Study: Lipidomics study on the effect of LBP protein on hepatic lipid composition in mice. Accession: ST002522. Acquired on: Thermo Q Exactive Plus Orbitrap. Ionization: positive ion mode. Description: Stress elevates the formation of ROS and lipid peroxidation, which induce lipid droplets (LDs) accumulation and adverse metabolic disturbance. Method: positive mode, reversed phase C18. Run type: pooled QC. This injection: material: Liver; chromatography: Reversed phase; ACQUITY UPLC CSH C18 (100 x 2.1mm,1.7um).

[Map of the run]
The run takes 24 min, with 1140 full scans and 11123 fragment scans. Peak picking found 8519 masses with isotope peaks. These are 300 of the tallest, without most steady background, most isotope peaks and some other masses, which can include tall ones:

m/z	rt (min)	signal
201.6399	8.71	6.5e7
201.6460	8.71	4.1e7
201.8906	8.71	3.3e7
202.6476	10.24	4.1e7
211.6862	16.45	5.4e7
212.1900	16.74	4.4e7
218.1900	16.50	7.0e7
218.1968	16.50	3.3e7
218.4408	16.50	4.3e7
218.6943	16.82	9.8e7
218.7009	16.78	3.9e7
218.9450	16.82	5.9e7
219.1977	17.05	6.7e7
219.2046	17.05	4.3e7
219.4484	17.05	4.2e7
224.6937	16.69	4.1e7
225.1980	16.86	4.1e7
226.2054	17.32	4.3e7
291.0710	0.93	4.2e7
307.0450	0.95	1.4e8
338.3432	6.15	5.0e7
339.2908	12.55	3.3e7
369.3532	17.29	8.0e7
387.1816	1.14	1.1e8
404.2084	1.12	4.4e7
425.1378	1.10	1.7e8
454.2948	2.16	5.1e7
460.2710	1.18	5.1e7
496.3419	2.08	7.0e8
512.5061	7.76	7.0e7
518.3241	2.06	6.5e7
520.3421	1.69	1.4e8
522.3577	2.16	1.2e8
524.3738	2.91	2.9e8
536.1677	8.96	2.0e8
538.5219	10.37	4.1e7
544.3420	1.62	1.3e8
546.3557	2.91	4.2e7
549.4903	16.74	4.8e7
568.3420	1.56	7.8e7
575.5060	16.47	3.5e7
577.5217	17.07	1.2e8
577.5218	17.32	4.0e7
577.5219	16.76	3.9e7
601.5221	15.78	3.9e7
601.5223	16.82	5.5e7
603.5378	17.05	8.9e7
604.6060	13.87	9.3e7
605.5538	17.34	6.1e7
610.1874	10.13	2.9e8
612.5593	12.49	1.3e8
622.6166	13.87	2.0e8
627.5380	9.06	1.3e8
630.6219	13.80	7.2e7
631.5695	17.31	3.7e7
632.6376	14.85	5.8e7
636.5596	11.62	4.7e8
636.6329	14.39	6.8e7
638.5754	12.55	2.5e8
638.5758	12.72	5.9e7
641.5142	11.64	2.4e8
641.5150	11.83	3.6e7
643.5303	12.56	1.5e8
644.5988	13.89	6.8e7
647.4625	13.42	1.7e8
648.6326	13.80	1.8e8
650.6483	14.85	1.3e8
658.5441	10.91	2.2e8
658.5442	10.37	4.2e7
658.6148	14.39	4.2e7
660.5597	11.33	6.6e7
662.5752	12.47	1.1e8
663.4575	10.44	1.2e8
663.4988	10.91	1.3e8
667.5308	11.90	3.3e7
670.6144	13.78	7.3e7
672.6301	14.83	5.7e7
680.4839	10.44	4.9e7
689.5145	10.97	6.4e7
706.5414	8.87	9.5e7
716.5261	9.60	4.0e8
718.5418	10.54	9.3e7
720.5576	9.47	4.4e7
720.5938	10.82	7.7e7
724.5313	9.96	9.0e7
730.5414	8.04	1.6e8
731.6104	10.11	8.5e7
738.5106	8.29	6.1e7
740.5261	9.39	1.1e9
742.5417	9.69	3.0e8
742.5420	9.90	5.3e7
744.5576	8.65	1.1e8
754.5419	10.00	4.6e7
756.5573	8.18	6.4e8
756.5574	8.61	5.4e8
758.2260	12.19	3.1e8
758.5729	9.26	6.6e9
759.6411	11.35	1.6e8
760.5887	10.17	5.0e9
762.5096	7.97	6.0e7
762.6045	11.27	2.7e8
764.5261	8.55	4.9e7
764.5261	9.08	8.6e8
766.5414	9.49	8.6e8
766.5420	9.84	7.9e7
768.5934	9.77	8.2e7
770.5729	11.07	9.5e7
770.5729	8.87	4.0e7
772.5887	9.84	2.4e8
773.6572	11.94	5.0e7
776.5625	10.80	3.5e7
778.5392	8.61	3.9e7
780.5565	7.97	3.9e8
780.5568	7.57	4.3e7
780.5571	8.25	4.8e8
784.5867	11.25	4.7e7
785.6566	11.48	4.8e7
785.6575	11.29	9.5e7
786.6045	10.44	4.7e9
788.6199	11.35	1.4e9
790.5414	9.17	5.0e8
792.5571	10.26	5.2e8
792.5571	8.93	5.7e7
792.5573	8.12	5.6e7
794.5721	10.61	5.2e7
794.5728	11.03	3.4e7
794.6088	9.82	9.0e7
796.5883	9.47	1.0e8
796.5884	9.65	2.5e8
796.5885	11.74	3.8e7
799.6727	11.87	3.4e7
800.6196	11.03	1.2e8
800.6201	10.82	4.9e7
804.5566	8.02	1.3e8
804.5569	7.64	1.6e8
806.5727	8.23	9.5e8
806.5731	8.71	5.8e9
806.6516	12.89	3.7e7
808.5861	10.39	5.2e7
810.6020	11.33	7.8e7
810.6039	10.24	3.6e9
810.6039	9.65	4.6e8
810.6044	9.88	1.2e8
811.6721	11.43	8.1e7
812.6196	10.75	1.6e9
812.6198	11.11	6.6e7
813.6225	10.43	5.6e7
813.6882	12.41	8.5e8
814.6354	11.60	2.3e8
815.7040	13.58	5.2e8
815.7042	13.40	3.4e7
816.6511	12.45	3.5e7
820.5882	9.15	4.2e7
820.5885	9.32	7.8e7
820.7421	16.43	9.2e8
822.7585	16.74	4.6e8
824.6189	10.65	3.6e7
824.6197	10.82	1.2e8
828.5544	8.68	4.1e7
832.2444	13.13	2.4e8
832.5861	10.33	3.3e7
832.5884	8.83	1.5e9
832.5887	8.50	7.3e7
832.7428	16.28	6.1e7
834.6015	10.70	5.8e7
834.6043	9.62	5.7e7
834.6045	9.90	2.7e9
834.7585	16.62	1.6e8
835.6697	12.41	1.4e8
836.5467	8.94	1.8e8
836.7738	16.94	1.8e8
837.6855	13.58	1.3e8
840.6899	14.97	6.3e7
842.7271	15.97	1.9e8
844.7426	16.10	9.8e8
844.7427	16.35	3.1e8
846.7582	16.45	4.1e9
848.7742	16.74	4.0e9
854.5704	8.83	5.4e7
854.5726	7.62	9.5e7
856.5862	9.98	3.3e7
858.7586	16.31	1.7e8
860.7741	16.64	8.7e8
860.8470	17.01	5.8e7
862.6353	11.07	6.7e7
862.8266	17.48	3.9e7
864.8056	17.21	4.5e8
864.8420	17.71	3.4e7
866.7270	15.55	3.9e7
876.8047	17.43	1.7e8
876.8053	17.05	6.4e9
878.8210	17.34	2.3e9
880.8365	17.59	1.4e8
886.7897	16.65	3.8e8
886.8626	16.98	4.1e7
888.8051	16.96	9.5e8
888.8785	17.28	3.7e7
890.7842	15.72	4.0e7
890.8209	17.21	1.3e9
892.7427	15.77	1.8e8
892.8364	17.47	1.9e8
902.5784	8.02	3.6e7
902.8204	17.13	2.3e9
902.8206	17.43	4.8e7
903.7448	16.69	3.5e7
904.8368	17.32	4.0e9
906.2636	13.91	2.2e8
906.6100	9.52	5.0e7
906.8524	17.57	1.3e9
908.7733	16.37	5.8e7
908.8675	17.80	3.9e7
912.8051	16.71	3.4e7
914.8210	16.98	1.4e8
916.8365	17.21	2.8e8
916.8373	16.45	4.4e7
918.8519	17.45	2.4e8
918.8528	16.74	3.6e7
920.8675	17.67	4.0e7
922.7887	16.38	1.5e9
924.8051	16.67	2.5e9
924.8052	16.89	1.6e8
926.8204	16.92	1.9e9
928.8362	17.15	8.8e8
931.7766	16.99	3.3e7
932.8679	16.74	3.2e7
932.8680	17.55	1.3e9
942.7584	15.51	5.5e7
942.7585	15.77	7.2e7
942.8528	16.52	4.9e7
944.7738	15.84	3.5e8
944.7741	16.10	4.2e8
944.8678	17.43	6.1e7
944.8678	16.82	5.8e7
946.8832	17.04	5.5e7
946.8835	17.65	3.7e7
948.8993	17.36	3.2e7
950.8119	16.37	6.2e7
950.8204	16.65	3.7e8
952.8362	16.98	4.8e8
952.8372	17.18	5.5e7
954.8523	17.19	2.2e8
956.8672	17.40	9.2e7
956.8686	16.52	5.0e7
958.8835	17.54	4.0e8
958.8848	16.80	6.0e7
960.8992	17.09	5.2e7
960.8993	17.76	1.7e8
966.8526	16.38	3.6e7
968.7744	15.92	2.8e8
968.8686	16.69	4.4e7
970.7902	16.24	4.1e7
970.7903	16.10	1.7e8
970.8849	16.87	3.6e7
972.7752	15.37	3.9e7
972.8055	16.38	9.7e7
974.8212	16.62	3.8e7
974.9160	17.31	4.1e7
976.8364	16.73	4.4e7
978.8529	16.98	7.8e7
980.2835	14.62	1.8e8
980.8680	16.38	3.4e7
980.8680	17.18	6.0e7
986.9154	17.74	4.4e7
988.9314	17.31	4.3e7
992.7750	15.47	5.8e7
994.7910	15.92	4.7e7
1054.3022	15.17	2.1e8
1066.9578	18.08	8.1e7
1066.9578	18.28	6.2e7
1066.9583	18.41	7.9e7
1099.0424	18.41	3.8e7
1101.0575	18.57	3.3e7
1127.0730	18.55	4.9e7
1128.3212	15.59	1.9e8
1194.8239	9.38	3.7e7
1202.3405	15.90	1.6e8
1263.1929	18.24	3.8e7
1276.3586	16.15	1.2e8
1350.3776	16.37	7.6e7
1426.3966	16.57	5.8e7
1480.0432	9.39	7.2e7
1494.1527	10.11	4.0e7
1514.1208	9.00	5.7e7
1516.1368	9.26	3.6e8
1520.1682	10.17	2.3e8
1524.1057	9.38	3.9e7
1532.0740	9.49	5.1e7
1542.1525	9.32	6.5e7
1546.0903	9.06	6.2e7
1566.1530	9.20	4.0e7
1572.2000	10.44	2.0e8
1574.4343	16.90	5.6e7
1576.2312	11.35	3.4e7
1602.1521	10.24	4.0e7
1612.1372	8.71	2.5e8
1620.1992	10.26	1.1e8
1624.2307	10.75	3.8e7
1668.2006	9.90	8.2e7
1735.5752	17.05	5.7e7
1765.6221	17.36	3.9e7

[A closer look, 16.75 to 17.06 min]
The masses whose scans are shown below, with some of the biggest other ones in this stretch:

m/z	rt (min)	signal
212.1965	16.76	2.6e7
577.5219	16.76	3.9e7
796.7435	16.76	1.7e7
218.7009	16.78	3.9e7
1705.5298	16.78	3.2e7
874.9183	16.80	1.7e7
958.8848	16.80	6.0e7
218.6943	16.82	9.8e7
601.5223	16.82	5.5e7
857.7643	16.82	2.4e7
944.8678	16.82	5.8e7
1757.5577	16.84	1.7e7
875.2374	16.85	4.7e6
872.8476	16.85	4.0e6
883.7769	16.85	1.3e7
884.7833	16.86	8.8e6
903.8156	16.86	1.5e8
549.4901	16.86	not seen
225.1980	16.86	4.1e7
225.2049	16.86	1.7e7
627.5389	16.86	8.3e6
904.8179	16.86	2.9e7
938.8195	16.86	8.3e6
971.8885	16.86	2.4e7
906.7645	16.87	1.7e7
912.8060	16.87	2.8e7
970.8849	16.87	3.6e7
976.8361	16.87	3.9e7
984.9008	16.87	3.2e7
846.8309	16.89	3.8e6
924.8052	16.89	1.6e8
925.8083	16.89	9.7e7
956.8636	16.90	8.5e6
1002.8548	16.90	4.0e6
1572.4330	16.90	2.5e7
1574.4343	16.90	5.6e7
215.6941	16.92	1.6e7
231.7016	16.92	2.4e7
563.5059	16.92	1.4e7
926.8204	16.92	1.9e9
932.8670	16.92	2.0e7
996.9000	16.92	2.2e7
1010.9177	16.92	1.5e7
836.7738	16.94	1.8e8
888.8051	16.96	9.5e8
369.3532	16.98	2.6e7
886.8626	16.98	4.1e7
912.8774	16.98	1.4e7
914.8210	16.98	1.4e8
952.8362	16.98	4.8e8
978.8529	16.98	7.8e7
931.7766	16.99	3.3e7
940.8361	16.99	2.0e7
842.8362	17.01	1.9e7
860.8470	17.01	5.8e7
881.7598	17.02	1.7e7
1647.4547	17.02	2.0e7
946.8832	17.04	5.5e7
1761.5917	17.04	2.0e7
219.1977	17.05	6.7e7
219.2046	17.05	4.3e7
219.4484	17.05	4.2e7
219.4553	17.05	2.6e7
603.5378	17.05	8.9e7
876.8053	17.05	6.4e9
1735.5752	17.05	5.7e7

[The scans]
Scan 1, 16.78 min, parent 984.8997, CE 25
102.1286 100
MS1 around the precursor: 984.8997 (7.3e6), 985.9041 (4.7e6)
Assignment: Tentative composition C63H118NO6+. This scan alone may not settle the call. (p = 0.84)

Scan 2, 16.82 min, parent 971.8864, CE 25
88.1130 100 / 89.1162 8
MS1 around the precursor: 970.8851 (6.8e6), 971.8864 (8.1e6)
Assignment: Tentative composition C62H116NO6+. What was isolated is the M+1 isotope of that ion. (p = 0.89)

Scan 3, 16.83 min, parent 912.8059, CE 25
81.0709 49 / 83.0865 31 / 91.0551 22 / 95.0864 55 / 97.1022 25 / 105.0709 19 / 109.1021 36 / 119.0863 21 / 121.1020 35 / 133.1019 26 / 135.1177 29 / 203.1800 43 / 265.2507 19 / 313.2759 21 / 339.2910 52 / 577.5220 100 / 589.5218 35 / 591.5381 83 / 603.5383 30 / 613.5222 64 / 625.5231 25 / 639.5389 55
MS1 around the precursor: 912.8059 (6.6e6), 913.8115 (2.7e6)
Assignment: Level 3: TG 55:5 | C58H102O6 | [M+NH4]+.

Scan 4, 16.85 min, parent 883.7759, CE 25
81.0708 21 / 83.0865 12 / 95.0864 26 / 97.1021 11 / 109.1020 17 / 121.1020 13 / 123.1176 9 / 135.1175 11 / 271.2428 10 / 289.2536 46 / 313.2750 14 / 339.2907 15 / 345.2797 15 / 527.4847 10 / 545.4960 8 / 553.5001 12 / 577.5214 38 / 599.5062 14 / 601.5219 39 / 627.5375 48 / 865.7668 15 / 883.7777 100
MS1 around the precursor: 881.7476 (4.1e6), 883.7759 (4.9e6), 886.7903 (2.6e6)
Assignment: C57H103O6+; most likely C57H102O6 as [M+H]+. No structure assigned. (p = 0.95)

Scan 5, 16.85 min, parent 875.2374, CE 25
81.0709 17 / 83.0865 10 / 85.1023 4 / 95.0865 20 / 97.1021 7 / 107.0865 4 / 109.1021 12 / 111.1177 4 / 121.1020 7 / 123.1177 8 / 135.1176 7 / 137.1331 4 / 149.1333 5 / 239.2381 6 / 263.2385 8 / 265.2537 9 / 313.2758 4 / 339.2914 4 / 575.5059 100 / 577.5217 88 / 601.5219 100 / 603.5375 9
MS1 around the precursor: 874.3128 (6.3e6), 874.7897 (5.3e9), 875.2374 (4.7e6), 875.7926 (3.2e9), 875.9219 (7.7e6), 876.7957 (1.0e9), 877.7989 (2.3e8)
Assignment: Low-mass fragments fit 123.1177 C9H15+, 109.1021 C8H13+, 95.0865 C7H11+, 83.0865 C6H11+, 81.0709 C6H9+. No formula scored well. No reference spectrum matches. The spectrum may be mixed.

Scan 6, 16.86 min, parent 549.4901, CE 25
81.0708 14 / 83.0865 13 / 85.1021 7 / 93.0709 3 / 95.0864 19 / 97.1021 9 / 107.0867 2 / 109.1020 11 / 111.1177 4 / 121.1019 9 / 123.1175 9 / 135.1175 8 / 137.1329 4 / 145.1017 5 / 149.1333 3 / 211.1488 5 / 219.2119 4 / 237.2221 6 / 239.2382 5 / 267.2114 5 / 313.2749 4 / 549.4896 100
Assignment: C35H65O4+; most likely C35H66O5 as [M+H-H2O]+. No structure assigned. (p = 0.90)

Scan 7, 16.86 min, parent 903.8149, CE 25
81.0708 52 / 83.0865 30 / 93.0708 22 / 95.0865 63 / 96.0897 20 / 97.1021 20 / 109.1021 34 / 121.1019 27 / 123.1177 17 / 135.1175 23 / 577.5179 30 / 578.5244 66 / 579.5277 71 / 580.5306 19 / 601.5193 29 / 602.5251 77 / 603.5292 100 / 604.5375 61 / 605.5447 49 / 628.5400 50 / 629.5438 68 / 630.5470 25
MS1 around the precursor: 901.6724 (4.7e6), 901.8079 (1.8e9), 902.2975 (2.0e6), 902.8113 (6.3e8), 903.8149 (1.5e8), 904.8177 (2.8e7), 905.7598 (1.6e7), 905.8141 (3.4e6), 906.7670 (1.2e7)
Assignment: The ion is C56H107N2O6+. Another ion of the same compound would help confirm this. (p = 0.96)

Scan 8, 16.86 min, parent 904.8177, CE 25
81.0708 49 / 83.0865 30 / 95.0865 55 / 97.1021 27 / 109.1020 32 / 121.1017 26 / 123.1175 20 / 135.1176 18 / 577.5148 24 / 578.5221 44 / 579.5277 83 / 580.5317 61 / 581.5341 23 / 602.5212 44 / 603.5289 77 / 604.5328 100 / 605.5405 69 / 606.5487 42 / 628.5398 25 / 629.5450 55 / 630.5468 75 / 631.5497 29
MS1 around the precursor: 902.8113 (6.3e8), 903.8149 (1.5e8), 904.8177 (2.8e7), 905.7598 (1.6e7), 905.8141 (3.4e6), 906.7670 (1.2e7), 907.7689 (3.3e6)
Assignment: Tentative composition C57H108NO6+. What was isolated is the M+2 isotope of that ion. (p = 0.70)

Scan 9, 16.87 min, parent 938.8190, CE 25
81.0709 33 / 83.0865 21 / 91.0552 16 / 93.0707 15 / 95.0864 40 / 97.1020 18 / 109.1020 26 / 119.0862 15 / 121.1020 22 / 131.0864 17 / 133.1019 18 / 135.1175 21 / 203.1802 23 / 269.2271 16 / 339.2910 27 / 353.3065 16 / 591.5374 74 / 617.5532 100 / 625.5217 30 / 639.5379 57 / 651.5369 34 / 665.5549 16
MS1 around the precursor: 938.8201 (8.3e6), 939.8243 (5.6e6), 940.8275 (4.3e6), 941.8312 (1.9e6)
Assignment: [M+NH4]+ of TG 57:6, C60H104O6 (rule-based lipid annotation).

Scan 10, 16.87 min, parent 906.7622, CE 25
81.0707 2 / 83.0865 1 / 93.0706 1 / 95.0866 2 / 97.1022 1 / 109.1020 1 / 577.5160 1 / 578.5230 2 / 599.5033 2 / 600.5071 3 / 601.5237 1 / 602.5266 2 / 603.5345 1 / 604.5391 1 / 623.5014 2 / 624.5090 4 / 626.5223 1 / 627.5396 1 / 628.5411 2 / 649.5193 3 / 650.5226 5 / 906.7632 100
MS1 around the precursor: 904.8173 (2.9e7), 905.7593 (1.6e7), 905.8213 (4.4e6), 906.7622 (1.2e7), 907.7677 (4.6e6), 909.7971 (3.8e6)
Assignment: The ion is C57H102NaO6+. What was isolated is the M+1 isotope of that ion.

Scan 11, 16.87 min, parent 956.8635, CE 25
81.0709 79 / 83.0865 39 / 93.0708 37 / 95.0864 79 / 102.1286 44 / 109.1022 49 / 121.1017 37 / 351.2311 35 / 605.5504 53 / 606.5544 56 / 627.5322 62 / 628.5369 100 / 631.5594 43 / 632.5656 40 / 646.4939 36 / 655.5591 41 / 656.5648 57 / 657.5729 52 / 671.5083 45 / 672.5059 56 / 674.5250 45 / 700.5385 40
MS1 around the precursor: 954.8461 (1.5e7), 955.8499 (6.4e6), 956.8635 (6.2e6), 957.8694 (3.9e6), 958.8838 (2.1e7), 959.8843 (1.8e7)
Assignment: Tentative composition C61H112NO6+. What was isolated is the M+2 isotope of that ion. (p = 0.84)

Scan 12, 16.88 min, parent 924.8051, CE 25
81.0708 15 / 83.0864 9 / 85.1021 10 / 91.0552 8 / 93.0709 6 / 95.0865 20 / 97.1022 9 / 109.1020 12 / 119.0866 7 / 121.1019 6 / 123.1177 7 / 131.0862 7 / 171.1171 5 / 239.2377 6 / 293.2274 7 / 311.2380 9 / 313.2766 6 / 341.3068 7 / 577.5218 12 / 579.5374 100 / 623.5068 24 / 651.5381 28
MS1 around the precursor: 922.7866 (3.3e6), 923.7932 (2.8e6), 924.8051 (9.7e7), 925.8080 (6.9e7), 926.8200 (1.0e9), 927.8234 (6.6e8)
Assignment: [M+NH4]+ of TG 56:6, C59H102O6 (rule-based lipid annotation).

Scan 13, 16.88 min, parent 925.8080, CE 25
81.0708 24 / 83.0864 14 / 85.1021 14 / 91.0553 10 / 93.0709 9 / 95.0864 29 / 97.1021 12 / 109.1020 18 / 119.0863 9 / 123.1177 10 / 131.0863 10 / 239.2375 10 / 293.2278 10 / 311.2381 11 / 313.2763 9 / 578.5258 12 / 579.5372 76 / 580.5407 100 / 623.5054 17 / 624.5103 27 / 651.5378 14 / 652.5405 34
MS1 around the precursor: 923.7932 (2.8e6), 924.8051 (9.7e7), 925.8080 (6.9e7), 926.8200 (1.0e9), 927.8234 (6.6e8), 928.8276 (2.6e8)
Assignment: The ion is C59H106NO6+. What was isolated is the M+1 isotope of that ion.

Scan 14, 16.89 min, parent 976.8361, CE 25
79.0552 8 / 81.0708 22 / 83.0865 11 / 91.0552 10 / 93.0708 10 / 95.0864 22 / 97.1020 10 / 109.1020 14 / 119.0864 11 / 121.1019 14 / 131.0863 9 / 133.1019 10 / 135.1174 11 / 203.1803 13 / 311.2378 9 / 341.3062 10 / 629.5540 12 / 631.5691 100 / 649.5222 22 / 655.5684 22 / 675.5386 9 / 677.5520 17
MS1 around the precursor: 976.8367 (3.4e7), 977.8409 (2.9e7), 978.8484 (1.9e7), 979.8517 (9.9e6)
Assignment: Tentative composition C63H110NO6+.

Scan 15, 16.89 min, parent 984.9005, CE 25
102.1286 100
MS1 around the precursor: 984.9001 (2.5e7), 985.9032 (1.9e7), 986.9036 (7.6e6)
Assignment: Tentative composition C63H118NO6+. (p = 0.86)

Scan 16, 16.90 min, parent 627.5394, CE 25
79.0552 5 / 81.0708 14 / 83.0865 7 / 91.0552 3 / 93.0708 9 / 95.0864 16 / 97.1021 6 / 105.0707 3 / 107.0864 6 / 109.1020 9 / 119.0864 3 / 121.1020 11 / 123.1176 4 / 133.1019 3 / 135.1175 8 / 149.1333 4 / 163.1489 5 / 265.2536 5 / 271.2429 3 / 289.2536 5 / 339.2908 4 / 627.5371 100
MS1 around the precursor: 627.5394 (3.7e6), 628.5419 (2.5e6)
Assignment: Comes out with scan 4, which has this ion among its fragments, so it may be a piece broken off in the ion source. From this scan alone: C41H71O4+; most likely C41H72O5 as [M+H-H2O]+. No structure assigned. (p = 0.96)

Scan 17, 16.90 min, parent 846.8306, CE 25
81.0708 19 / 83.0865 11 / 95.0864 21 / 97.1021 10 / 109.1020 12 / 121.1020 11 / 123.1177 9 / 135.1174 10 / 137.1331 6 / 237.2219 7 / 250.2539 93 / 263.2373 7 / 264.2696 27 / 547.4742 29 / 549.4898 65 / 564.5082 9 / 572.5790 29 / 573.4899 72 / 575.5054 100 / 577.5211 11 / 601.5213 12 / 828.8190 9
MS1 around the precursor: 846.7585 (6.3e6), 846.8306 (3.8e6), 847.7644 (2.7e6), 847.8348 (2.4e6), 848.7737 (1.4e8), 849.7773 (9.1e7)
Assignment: Low-mass fragments fit 121.1020 C9H13+, 109.1020 C8H13+, 95.0864 C7H11+, 83.0865 C6H11+, 81.0708 C6H9+. No formula scored well. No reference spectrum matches. The spectrum may be mixed.

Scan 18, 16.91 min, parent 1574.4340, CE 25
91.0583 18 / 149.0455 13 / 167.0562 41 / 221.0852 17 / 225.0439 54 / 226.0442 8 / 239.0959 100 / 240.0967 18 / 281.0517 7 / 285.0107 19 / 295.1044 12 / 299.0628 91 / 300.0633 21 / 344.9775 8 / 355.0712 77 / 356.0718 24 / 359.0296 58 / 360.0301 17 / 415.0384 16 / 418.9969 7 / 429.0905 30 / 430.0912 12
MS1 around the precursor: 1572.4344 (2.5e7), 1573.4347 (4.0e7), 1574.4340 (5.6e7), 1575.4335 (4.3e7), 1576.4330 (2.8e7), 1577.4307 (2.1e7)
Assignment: Likely siloxane background ion. (p = 0.95)

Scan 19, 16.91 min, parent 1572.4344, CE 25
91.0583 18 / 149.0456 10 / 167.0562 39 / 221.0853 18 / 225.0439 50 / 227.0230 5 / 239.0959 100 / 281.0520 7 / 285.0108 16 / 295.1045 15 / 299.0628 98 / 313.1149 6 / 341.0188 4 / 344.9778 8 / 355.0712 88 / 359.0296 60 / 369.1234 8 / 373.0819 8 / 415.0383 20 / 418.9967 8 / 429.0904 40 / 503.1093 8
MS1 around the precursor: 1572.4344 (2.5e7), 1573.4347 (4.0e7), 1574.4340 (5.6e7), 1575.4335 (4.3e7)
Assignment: Likely siloxane background ion. (p = 0.95)

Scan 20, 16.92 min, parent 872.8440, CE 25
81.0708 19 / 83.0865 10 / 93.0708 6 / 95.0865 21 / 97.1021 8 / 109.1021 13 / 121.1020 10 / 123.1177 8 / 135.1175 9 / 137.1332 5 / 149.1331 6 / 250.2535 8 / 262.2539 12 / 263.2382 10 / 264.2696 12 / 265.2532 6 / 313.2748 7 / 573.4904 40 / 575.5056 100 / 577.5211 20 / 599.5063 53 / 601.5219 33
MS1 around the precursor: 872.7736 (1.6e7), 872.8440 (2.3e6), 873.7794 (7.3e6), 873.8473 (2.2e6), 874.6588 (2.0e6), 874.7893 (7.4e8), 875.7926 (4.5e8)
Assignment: Low-mass fragments fit 121.1020 C9H13+, 109.1021 C8H13+, 95.0865 C7H11+, 83.0865 C6H11+, 81.0708 C6H9+. No formula scored well. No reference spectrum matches. The spectrum may be mixed.

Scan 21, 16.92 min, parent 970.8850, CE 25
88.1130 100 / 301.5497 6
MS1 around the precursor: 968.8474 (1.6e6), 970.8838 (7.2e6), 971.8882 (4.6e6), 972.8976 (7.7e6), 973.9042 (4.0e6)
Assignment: Tentative composition C62H116NO6+. This scan alone may not settle the call. (p = 0.89)

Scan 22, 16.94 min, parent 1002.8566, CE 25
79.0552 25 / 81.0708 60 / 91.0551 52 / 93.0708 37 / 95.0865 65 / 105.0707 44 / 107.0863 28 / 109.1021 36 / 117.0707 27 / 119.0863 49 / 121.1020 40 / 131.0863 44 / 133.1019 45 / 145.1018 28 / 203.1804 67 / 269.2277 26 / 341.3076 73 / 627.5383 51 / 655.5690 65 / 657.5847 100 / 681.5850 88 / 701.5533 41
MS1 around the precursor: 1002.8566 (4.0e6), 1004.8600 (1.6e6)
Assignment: Lipid: TG 62:9 (C65H108O6, [M+NH4]+). Only the total of carbons and double bonds is known.

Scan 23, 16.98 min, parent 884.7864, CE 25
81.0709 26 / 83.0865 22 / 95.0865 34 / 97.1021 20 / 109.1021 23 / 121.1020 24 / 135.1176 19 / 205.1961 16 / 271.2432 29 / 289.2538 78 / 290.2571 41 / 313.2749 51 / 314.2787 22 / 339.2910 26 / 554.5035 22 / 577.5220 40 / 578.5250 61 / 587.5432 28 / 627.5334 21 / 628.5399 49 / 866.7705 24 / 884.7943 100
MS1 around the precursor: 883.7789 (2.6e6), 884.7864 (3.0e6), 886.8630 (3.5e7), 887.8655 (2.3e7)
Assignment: Tentative composition C57H103O6+. What was isolated is the M+1 isotope of that ion.

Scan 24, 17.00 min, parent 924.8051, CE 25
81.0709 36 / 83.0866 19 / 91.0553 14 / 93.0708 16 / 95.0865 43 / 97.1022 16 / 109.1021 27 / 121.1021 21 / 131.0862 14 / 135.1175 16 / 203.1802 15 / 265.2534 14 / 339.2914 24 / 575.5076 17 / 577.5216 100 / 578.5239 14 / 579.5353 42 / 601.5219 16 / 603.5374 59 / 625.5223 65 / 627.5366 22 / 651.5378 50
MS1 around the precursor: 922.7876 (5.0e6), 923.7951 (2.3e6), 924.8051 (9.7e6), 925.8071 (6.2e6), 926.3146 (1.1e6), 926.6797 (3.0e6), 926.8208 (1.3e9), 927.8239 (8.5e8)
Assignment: C59H106NO6+; most likely C59H102O6 as [M+NH4]+. No structure assigned. (p = 0.99)

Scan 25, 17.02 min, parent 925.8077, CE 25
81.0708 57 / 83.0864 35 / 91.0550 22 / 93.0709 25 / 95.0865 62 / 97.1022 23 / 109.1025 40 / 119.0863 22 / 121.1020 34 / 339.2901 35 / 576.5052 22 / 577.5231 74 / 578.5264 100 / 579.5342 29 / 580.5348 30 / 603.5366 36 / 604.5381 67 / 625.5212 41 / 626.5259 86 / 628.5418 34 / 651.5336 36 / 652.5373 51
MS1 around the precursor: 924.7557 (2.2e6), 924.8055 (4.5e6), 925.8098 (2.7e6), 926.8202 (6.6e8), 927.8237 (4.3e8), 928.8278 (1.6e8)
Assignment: The ion is C59H106NO6+. (p = 0.96) Likely class: Glycerolipids. What was isolated is the M+1 isotope of that ion.

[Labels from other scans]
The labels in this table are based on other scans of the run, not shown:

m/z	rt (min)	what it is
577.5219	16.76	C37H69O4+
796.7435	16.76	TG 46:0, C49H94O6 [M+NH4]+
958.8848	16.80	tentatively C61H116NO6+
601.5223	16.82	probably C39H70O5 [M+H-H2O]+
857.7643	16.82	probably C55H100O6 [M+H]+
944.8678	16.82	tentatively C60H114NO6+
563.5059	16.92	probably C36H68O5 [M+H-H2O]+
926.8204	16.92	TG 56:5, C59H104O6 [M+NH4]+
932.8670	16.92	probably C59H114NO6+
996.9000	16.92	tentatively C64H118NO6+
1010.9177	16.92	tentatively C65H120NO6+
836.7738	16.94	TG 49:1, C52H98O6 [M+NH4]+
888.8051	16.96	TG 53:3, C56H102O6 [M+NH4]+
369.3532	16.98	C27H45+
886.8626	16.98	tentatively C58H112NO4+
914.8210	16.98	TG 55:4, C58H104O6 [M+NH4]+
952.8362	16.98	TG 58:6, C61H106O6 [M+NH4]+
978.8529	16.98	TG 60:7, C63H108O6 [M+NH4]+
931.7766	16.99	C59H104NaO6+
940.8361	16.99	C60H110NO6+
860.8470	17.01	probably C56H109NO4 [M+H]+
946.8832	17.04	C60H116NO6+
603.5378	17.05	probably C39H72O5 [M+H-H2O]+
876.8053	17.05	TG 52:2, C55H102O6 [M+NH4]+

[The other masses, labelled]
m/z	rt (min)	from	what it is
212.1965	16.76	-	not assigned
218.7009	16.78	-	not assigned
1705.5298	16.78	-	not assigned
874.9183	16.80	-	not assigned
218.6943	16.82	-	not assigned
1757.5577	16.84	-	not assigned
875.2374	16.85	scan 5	not assigned
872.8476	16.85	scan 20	not assigned
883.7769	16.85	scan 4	probably C57H102O6 [M+H]+
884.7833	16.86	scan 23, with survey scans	probably an isotope peak of 883.7769
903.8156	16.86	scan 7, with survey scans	probably an isotope peak of 900.8049, and not the ion that its scan alone suggests
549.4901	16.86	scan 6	probably C35H66O5 [M+H-H2O]+ (not in the survey scan, so doubtful)
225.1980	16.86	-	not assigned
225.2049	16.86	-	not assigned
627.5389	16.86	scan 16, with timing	C41H71O4+, probably an in-source fragment of the molecule that gives 883.7769 (C57H102O6)
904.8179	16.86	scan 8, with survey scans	probably an isotope peak of 900.8049
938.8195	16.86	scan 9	TG 57:6, C60H104O6 [M+NH4]+
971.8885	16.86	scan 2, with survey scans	probably an isotope peak of 970.8849
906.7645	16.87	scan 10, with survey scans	probably an isotope peak of 905.7595
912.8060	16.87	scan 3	TG 55:5, C58H102O6 [M+NH4]+
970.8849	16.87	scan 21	tentatively C62H116NO6+
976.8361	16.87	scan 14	tentatively C63H110NO6+
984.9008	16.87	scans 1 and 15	tentatively C63H118NO6+
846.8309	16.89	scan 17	not assigned
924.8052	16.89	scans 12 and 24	TG 56:6, C59H102O6 [M+NH4]+
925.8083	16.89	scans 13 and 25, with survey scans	probably an isotope peak of 924.8052
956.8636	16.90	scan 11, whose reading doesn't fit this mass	not assigned
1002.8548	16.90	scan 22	TG 62:9, C65H108O6 [M+NH4]+
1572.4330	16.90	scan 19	probably a siloxane background ion
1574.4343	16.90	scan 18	probably a siloxane background ion
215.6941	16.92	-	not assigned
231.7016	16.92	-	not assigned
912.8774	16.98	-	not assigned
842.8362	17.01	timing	probably [M+H-H2O]+ of the molecule that gives 860.8470 (C56H109NO4)
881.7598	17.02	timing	probably [M+Na]+ of the molecule that gives 876.8053 (TG 52:2)
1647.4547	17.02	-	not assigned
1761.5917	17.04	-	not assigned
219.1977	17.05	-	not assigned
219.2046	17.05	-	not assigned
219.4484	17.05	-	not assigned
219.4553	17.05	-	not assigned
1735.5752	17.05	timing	probably [2M+NH4]+ of the molecule that gives 876.8053 (TG 52:2)

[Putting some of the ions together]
- At 16.85 min, 2 masses probably come from one molecule, C57H102O6: 883.7769 [M+H]+ and 627.5389 fragment.
- At 17.01 min, 2 masses probably come from one molecule, C56H109NO4: 860.8470 [M+H]+ and 842.8362 [M+H-H2O]+.
- At 17.05 min, 3 masses probably come from one molecule, TG 52:2 (C55H102O6): 876.8053 [M+NH4]+, 881.7598 [M+Na]+ and 1735.5752 [2M+NH4]+.